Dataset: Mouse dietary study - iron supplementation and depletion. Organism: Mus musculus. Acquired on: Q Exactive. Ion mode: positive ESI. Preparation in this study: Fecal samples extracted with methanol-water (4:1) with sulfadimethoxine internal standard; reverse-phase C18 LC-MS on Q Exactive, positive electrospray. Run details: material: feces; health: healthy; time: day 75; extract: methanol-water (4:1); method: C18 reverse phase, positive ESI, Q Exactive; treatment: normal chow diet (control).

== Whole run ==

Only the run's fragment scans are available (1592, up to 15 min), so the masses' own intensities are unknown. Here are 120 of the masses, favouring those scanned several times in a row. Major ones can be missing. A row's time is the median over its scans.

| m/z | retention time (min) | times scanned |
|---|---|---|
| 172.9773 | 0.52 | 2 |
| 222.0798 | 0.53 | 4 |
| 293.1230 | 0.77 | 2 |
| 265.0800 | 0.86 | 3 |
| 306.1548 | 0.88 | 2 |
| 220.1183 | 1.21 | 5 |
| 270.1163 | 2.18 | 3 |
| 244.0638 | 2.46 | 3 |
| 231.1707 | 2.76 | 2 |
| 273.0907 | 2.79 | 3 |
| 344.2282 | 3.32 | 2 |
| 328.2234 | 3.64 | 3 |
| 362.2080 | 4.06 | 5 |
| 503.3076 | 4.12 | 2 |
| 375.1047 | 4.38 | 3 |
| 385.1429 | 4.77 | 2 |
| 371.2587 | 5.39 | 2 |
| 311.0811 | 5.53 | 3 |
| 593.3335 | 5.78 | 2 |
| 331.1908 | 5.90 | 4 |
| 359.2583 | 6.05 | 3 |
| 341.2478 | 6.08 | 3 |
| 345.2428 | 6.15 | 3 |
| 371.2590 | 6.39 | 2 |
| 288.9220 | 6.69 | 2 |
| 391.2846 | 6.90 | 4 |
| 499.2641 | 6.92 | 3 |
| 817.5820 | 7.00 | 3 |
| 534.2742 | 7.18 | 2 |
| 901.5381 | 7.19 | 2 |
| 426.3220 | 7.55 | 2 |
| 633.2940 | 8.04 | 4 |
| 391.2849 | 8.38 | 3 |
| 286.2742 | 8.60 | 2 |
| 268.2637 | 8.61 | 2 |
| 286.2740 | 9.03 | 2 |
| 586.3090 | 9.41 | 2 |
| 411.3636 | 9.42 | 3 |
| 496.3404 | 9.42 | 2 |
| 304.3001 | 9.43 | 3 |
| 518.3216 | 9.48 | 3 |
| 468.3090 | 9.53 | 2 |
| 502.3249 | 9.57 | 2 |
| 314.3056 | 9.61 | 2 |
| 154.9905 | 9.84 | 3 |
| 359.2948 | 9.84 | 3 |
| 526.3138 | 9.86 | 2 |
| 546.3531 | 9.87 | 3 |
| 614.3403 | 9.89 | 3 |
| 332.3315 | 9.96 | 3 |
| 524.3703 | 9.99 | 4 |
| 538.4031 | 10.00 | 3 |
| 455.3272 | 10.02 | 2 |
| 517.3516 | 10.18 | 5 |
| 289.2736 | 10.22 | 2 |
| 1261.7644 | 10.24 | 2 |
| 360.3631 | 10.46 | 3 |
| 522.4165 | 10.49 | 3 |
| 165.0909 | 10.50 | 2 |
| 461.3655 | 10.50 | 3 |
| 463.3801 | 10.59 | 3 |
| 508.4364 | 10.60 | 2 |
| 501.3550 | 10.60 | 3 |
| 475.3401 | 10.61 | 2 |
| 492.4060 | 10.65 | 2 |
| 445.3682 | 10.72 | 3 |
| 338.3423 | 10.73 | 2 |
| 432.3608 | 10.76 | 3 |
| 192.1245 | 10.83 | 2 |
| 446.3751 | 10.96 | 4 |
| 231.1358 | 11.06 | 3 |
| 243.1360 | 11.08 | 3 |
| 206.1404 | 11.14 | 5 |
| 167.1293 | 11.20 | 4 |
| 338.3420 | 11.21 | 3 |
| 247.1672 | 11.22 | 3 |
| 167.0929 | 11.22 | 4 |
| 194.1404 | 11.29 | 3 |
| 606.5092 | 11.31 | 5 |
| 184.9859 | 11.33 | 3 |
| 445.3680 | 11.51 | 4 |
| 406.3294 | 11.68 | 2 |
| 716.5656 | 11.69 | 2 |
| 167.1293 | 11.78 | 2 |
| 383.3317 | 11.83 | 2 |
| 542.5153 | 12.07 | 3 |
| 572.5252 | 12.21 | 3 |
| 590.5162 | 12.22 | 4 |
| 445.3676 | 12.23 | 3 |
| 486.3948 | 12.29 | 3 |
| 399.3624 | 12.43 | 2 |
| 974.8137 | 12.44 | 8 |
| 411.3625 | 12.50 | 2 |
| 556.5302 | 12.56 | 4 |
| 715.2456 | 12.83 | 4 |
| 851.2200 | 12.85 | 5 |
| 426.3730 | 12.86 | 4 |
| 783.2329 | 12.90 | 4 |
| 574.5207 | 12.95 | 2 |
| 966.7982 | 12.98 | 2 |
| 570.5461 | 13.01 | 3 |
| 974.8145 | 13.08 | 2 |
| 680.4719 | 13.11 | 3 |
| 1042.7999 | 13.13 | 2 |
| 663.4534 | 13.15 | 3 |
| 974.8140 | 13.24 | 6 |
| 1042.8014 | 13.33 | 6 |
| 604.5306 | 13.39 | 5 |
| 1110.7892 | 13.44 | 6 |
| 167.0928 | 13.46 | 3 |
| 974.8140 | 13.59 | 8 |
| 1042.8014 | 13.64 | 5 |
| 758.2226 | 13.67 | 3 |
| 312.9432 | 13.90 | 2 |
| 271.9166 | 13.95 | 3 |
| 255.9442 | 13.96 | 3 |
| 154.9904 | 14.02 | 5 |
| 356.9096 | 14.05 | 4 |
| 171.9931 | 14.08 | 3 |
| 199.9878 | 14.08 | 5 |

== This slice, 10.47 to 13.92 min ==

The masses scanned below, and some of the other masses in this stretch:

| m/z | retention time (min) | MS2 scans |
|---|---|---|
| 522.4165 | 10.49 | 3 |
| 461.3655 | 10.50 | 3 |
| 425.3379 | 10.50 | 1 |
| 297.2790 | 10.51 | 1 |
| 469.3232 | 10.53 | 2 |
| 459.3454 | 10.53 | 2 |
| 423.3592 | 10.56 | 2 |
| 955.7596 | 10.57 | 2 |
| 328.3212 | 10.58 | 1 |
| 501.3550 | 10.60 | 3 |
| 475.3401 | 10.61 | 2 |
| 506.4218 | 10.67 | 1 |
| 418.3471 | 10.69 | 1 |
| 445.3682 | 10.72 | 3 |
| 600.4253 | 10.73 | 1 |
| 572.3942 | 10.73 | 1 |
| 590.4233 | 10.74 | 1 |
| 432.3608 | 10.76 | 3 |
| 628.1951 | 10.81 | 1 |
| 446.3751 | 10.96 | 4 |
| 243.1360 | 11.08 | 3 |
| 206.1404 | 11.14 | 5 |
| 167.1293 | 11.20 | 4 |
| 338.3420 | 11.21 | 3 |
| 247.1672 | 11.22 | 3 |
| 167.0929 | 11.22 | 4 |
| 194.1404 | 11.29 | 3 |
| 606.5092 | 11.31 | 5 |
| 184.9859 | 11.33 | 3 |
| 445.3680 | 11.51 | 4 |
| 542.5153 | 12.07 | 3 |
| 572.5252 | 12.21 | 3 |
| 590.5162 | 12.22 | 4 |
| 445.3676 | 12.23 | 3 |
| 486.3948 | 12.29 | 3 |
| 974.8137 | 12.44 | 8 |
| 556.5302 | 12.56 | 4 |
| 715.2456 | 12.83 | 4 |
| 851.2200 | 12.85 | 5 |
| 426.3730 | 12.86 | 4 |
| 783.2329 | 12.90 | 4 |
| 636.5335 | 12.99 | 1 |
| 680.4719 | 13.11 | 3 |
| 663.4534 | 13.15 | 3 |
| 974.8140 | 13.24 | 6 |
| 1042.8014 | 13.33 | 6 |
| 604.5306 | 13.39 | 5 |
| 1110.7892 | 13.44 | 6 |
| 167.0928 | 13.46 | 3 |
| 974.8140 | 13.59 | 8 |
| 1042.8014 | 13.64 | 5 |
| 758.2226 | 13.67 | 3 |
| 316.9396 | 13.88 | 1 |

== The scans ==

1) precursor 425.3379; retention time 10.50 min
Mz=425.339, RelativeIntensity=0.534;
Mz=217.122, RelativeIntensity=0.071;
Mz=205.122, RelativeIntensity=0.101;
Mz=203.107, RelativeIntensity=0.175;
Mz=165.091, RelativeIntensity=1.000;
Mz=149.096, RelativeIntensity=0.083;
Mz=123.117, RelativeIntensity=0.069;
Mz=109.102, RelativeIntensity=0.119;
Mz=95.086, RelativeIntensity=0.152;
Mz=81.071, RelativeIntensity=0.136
By mass alone: 149.096 C10H13O+, 123.117 C9H15+, 109.102 C8H13+, 95.086 C7H11+, 81.071 C6H9+.

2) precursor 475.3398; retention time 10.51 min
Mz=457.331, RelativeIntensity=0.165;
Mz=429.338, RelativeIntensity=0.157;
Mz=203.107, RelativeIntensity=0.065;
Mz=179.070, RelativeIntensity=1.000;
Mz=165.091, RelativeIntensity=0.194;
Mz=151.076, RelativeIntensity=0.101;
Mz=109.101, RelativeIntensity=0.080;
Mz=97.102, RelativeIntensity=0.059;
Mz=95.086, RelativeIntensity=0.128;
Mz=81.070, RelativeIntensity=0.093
Ion formula probably C29H47O5+. This scan alone may not settle the call.
Chance of each structure for C29H46O5 [M+H]+: 11% Cc1c(C)c2c(c(C)c1O)C(=O)CC(C)(CCCC(C)CCCC(C)CCCC(C)C(=O)O)O2 (in silico); 89% other
Assigned peaks: m/z 81.070 C6H9+; m/z 95.086 C7H11+; m/z 97.102 C7H13+; m/z 109.101 C8H13+; m/z 151.076 C9H11O2+; m/z 165.091 C10H13O2+; m/z 179.070 C10H11O3+; m/z 203.107 C13H15O2+; m/z 429.338 C28H45O3+ (CH2O2 lost)

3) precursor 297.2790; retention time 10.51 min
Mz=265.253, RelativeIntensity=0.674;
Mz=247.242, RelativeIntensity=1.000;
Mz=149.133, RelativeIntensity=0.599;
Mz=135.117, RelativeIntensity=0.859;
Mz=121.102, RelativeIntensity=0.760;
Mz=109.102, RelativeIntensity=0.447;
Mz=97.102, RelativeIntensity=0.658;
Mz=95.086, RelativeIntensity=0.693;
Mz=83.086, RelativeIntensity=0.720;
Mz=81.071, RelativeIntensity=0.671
Ion C19H37O2+, likely [M+H]+ of C19H36O2; structure open. Likely class: Fatty Acyls.
Assigned peaks: m/z 81.071 C6H9+; m/z 83.086 C6H11+; m/z 95.086 C7H11+; m/z 97.102 C7H13+; m/z 109.102 C8H13+; m/z 121.102 C9H13+; m/z 135.117 C10H15+; m/z 149.133 C11H17+; m/z 247.242 C18H31+; m/z 265.253 C18H33O+ (CH4O lost)

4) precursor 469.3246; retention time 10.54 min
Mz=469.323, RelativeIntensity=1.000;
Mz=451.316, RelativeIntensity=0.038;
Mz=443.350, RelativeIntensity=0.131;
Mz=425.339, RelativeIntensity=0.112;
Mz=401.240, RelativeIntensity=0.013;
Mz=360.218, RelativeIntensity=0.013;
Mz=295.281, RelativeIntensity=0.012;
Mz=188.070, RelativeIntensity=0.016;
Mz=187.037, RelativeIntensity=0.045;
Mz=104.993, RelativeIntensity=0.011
Mass differences fit H2O to 451.316.

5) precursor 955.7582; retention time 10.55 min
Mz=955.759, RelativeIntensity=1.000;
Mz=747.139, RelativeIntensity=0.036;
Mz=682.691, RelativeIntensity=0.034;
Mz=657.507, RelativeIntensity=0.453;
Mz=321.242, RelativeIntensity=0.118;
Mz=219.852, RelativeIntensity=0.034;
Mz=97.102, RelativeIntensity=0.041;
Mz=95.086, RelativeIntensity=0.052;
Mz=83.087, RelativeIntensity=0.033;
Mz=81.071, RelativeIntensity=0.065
Ion formula probably C57H104NaO9+.
Assigned peaks: m/z 81.071 C6H9+; m/z 95.086 C7H11+; m/z 97.102 C7H13+; m/z 657.507 C39H70NaO6+; m/z 955.759 C57H104NaO9+ (precursor)

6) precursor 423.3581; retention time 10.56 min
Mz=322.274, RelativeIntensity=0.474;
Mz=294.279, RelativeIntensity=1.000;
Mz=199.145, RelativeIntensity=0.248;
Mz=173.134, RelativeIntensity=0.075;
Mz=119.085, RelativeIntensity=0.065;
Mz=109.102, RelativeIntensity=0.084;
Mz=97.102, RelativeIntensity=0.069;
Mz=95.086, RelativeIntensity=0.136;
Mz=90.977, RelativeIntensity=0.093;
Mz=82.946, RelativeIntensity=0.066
Ion formula probably C25H47N2O3+.
Assigned peaks: m/z 95.086 C7H11+; m/z 97.102 C7H13+; m/z 109.102 C8H13+; m/z 119.085 C9H11+; m/z 173.134 C13H17+; m/z 199.145 C10H19N2O2+; m/z 294.279 C19H36NO+; m/z 322.274 C20H36NO2+

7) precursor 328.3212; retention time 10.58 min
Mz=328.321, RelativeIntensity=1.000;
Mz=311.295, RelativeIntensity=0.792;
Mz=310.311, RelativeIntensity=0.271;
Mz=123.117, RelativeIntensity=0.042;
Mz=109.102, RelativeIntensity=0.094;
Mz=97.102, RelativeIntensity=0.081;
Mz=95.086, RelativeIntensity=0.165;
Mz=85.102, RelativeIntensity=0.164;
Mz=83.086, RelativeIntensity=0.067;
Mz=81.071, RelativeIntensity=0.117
[M+H]+ of C20H41NO2; probably NAE 18:0, CCCCCCCCCCCCCCCCCC(=O)NCCO or a near isomer. Likely class: Organonitrogen compounds.
Assigned peaks: m/z 81.071 C6H9+; m/z 83.086 C6H11+; m/z 85.102 C6H13+; m/z 95.086 C7H11+; m/z 97.102 C7H13+; m/z 109.102 C8H13+; m/z 123.117 C9H15+; m/z 310.311 C20H40NO+ (H2O lost); m/z 311.295 C20H39O2+ (NH3 lost); m/z 328.321 C20H42NO2+ (precursor)

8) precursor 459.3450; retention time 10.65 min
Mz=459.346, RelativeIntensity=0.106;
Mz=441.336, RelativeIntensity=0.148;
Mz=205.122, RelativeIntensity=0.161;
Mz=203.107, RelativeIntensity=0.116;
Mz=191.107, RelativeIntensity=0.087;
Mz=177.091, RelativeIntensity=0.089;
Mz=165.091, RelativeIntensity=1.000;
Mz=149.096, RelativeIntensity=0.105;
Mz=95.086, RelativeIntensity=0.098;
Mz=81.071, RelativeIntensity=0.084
Ion C29H47O4+, likely [M+H]+ of C29H46O4; structure open. Likely class: Prenol lipids.
Chance of each structure for C29H46O4 [M+H]+: 14% CC(=CCCC(C)CCCC(C)CCCC1(C)CCc2c(C)c(O)c(C)c(C)c2O1)C(=O)O (in silico); 10% Cc1c(C)c2c(c(C=O)c1O)CCC(C)(C(=O)CCC(C)CCCC(C)CCCC(C)C)O2; 76% other
Assigned peaks: m/z 81.071 C6H9+; m/z 95.086 C7H11+; m/z 149.096 C10H13O+; m/z 165.091 C10H13O2+; m/z 177.091 C11H13O2+; m/z 191.107 C12H15O2+; m/z 203.107 C13H15O2+; m/z 205.122 C13H17O2+; m/z 441.336 C29H45O3+ (H2O lost); m/z 459.346 C29H47O4+ (precursor)

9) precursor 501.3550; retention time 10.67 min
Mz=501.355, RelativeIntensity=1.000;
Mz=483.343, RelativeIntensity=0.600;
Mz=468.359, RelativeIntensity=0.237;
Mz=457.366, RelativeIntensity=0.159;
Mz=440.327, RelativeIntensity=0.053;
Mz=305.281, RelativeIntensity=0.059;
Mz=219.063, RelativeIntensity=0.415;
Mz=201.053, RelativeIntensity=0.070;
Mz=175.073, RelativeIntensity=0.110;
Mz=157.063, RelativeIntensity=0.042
Ion C29H50NaO5+, likely [M+Na]+ of C29H50O5; structure open.

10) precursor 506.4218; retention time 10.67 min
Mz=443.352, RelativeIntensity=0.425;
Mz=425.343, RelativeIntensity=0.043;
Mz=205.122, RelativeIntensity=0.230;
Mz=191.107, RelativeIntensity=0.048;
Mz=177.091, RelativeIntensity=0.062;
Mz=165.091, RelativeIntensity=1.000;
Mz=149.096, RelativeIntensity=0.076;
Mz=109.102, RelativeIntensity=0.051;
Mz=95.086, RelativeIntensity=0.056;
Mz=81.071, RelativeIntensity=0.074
Ion formula probably C31H56NO4+.
Chance of each structure for C31H52O4 [M+NH4]+: 16% CCOC(=O)C(C)CCCC(C)CCCC(C)CCCC1(C)CCc2c(C)c(O)c(C)c(C)c2O1 (in silico); 84% other
Assigned peaks: m/z 81.071 C6H9+; m/z 95.086 C7H11+; m/z 109.102 C8H13+; m/z 149.096 C10H13O+; m/z 165.091 C10H13O2+; m/z 177.091 C11H13O2+; m/z 191.107 C12H15O2+; m/z 205.122 C13H17O2+; m/z 425.343 C29H45O2+; m/z 443.352 C29H47O3+

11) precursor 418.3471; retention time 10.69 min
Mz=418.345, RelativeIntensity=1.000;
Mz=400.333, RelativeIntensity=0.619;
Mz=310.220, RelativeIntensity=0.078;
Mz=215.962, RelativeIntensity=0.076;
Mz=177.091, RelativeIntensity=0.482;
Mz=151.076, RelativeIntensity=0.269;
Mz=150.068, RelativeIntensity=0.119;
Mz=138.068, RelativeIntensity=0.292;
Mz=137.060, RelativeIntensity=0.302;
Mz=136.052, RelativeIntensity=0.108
No annotation.

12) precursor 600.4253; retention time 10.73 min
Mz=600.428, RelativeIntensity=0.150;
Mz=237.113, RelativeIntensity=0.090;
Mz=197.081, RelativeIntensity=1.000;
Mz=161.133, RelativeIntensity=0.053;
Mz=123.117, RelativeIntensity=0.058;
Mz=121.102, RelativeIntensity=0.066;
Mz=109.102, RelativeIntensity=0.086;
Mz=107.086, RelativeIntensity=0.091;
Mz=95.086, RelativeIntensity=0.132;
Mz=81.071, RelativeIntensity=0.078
Ion formula probably C36H58NO6+.
Assigned peaks: m/z 81.071 C6H9+; m/z 95.086 C7H11+; m/z 107.086 C8H11+; m/z 109.102 C8H13+; m/z 121.102 C9H13+; m/z 123.117 C9H15+; m/z 161.133 C12H17+; m/z 197.081 C10H13O4+; m/z 237.113 C13H17O4+; m/z 600.428 C36H58NO6+ (precursor)

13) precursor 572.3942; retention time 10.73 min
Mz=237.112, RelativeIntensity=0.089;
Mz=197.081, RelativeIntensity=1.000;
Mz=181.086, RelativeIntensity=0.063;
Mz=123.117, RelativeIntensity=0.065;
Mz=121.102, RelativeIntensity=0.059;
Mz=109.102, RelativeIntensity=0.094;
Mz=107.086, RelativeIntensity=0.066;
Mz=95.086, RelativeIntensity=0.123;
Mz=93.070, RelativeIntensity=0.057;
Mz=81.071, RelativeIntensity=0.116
Ion C34H54NO6+, likely [M+NH4]+ of C34H50O6; structure open.
Assigned peaks: m/z 81.071 C6H9+; m/z 93.070 C7H9+; m/z 95.086 C7H11+; m/z 107.086 C8H11+; m/z 109.102 C8H13+; m/z 121.102 C9H13+; m/z 123.117 C9H15+; m/z 181.086 C10H13O3+; m/z 197.081 C10H13O4+; m/z 237.112 C13H17O4+

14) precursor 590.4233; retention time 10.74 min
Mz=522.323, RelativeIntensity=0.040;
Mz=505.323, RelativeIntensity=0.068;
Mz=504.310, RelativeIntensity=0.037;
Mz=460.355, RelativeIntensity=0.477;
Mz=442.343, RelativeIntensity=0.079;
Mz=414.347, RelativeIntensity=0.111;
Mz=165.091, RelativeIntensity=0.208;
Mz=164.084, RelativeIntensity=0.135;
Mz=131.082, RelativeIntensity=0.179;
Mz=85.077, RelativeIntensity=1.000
By mass alone: 131.082 C5H11N2O2+, 85.077 C4H9N2+.

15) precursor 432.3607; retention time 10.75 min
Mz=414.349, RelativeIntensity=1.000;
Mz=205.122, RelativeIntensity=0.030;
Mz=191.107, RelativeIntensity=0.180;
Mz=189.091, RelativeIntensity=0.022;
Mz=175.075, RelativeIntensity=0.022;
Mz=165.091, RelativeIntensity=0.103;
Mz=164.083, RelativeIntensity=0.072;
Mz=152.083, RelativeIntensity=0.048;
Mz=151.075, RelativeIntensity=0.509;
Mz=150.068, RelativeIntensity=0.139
Candidate ion formulas, none certain: C24H51NO3P+ 0.21.

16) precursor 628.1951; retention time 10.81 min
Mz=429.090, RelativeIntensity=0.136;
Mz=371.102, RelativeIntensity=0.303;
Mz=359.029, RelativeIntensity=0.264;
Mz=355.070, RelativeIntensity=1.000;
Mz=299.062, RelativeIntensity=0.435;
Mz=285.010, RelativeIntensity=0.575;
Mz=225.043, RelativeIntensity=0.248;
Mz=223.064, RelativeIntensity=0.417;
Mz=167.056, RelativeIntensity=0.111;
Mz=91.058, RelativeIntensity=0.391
Likely siloxane background ion.

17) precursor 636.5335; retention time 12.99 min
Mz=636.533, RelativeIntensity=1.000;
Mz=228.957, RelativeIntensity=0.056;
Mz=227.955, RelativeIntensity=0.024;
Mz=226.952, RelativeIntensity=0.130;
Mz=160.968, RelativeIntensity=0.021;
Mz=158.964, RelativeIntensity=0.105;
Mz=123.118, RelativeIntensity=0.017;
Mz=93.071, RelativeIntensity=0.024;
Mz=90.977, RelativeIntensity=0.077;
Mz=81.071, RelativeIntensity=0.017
Likely inorganic or metal-containing ion.

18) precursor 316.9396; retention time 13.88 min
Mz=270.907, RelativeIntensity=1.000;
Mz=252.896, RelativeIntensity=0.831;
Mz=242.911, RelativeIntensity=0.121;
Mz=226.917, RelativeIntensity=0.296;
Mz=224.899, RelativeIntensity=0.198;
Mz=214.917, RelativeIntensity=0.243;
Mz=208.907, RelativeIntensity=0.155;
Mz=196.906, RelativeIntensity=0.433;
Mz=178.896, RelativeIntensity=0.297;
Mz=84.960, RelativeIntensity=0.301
Likely inorganic or metal-containing ion.

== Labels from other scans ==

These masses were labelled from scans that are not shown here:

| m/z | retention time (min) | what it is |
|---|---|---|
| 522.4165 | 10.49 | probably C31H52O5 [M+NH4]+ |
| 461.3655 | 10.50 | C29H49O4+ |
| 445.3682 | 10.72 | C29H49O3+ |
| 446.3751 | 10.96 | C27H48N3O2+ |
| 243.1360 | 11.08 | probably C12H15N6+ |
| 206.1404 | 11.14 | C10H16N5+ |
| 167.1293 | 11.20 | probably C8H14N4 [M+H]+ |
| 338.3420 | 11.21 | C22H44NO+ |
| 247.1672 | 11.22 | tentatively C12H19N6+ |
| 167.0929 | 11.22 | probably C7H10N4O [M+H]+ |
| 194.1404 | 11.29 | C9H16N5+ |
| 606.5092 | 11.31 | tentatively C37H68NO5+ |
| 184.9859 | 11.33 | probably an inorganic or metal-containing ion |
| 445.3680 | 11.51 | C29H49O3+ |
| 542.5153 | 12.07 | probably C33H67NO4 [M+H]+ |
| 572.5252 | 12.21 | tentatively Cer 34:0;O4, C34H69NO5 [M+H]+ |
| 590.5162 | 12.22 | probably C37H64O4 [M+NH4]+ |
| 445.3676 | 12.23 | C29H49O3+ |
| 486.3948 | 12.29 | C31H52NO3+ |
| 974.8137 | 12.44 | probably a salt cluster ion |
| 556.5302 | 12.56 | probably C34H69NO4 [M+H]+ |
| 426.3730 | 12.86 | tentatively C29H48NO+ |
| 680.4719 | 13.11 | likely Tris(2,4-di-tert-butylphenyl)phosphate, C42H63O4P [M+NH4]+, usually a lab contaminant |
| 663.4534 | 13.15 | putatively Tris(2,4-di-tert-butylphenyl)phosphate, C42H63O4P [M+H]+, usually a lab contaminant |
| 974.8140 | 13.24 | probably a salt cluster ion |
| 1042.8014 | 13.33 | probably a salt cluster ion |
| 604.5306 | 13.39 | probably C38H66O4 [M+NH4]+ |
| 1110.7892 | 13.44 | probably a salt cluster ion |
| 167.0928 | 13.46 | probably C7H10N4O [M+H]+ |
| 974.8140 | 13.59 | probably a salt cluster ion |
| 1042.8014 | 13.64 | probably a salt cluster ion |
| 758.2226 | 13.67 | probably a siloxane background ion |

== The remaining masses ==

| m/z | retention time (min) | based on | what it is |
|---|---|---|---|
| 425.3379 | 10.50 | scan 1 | unlabelled |
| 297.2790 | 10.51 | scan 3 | probably C19H36O2 [M+H]+ |
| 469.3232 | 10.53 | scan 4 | unlabelled |
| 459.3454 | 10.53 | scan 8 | probably C29H46O4 [M+H]+ |
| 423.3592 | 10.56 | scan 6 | tentatively C25H47N2O3+ |
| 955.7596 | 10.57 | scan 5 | tentatively C57H104NaO9+ |
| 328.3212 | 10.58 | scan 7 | likely NAE 18:0 or an isomer, C20H41NO2 [M+H]+ |
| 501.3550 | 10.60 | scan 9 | probably C29H50O5 [M+Na]+ |
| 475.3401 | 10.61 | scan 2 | tentatively C29H47O5+ |
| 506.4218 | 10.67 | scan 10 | tentatively C31H56NO4+ |
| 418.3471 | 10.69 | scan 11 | unlabelled |
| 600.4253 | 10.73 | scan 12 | tentatively C36H58NO6+ |
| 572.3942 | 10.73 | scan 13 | probably C34H50O6 [M+NH4]+ |
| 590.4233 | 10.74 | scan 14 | unlabelled |
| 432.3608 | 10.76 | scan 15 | unlabelled |
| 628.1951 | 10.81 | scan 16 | probably a siloxane background ion |
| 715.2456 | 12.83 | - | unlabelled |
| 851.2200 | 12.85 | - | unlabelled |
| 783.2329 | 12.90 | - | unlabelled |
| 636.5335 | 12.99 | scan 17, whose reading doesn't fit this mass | unlabelled |
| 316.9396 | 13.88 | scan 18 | probably an inorganic or metal-containing ion |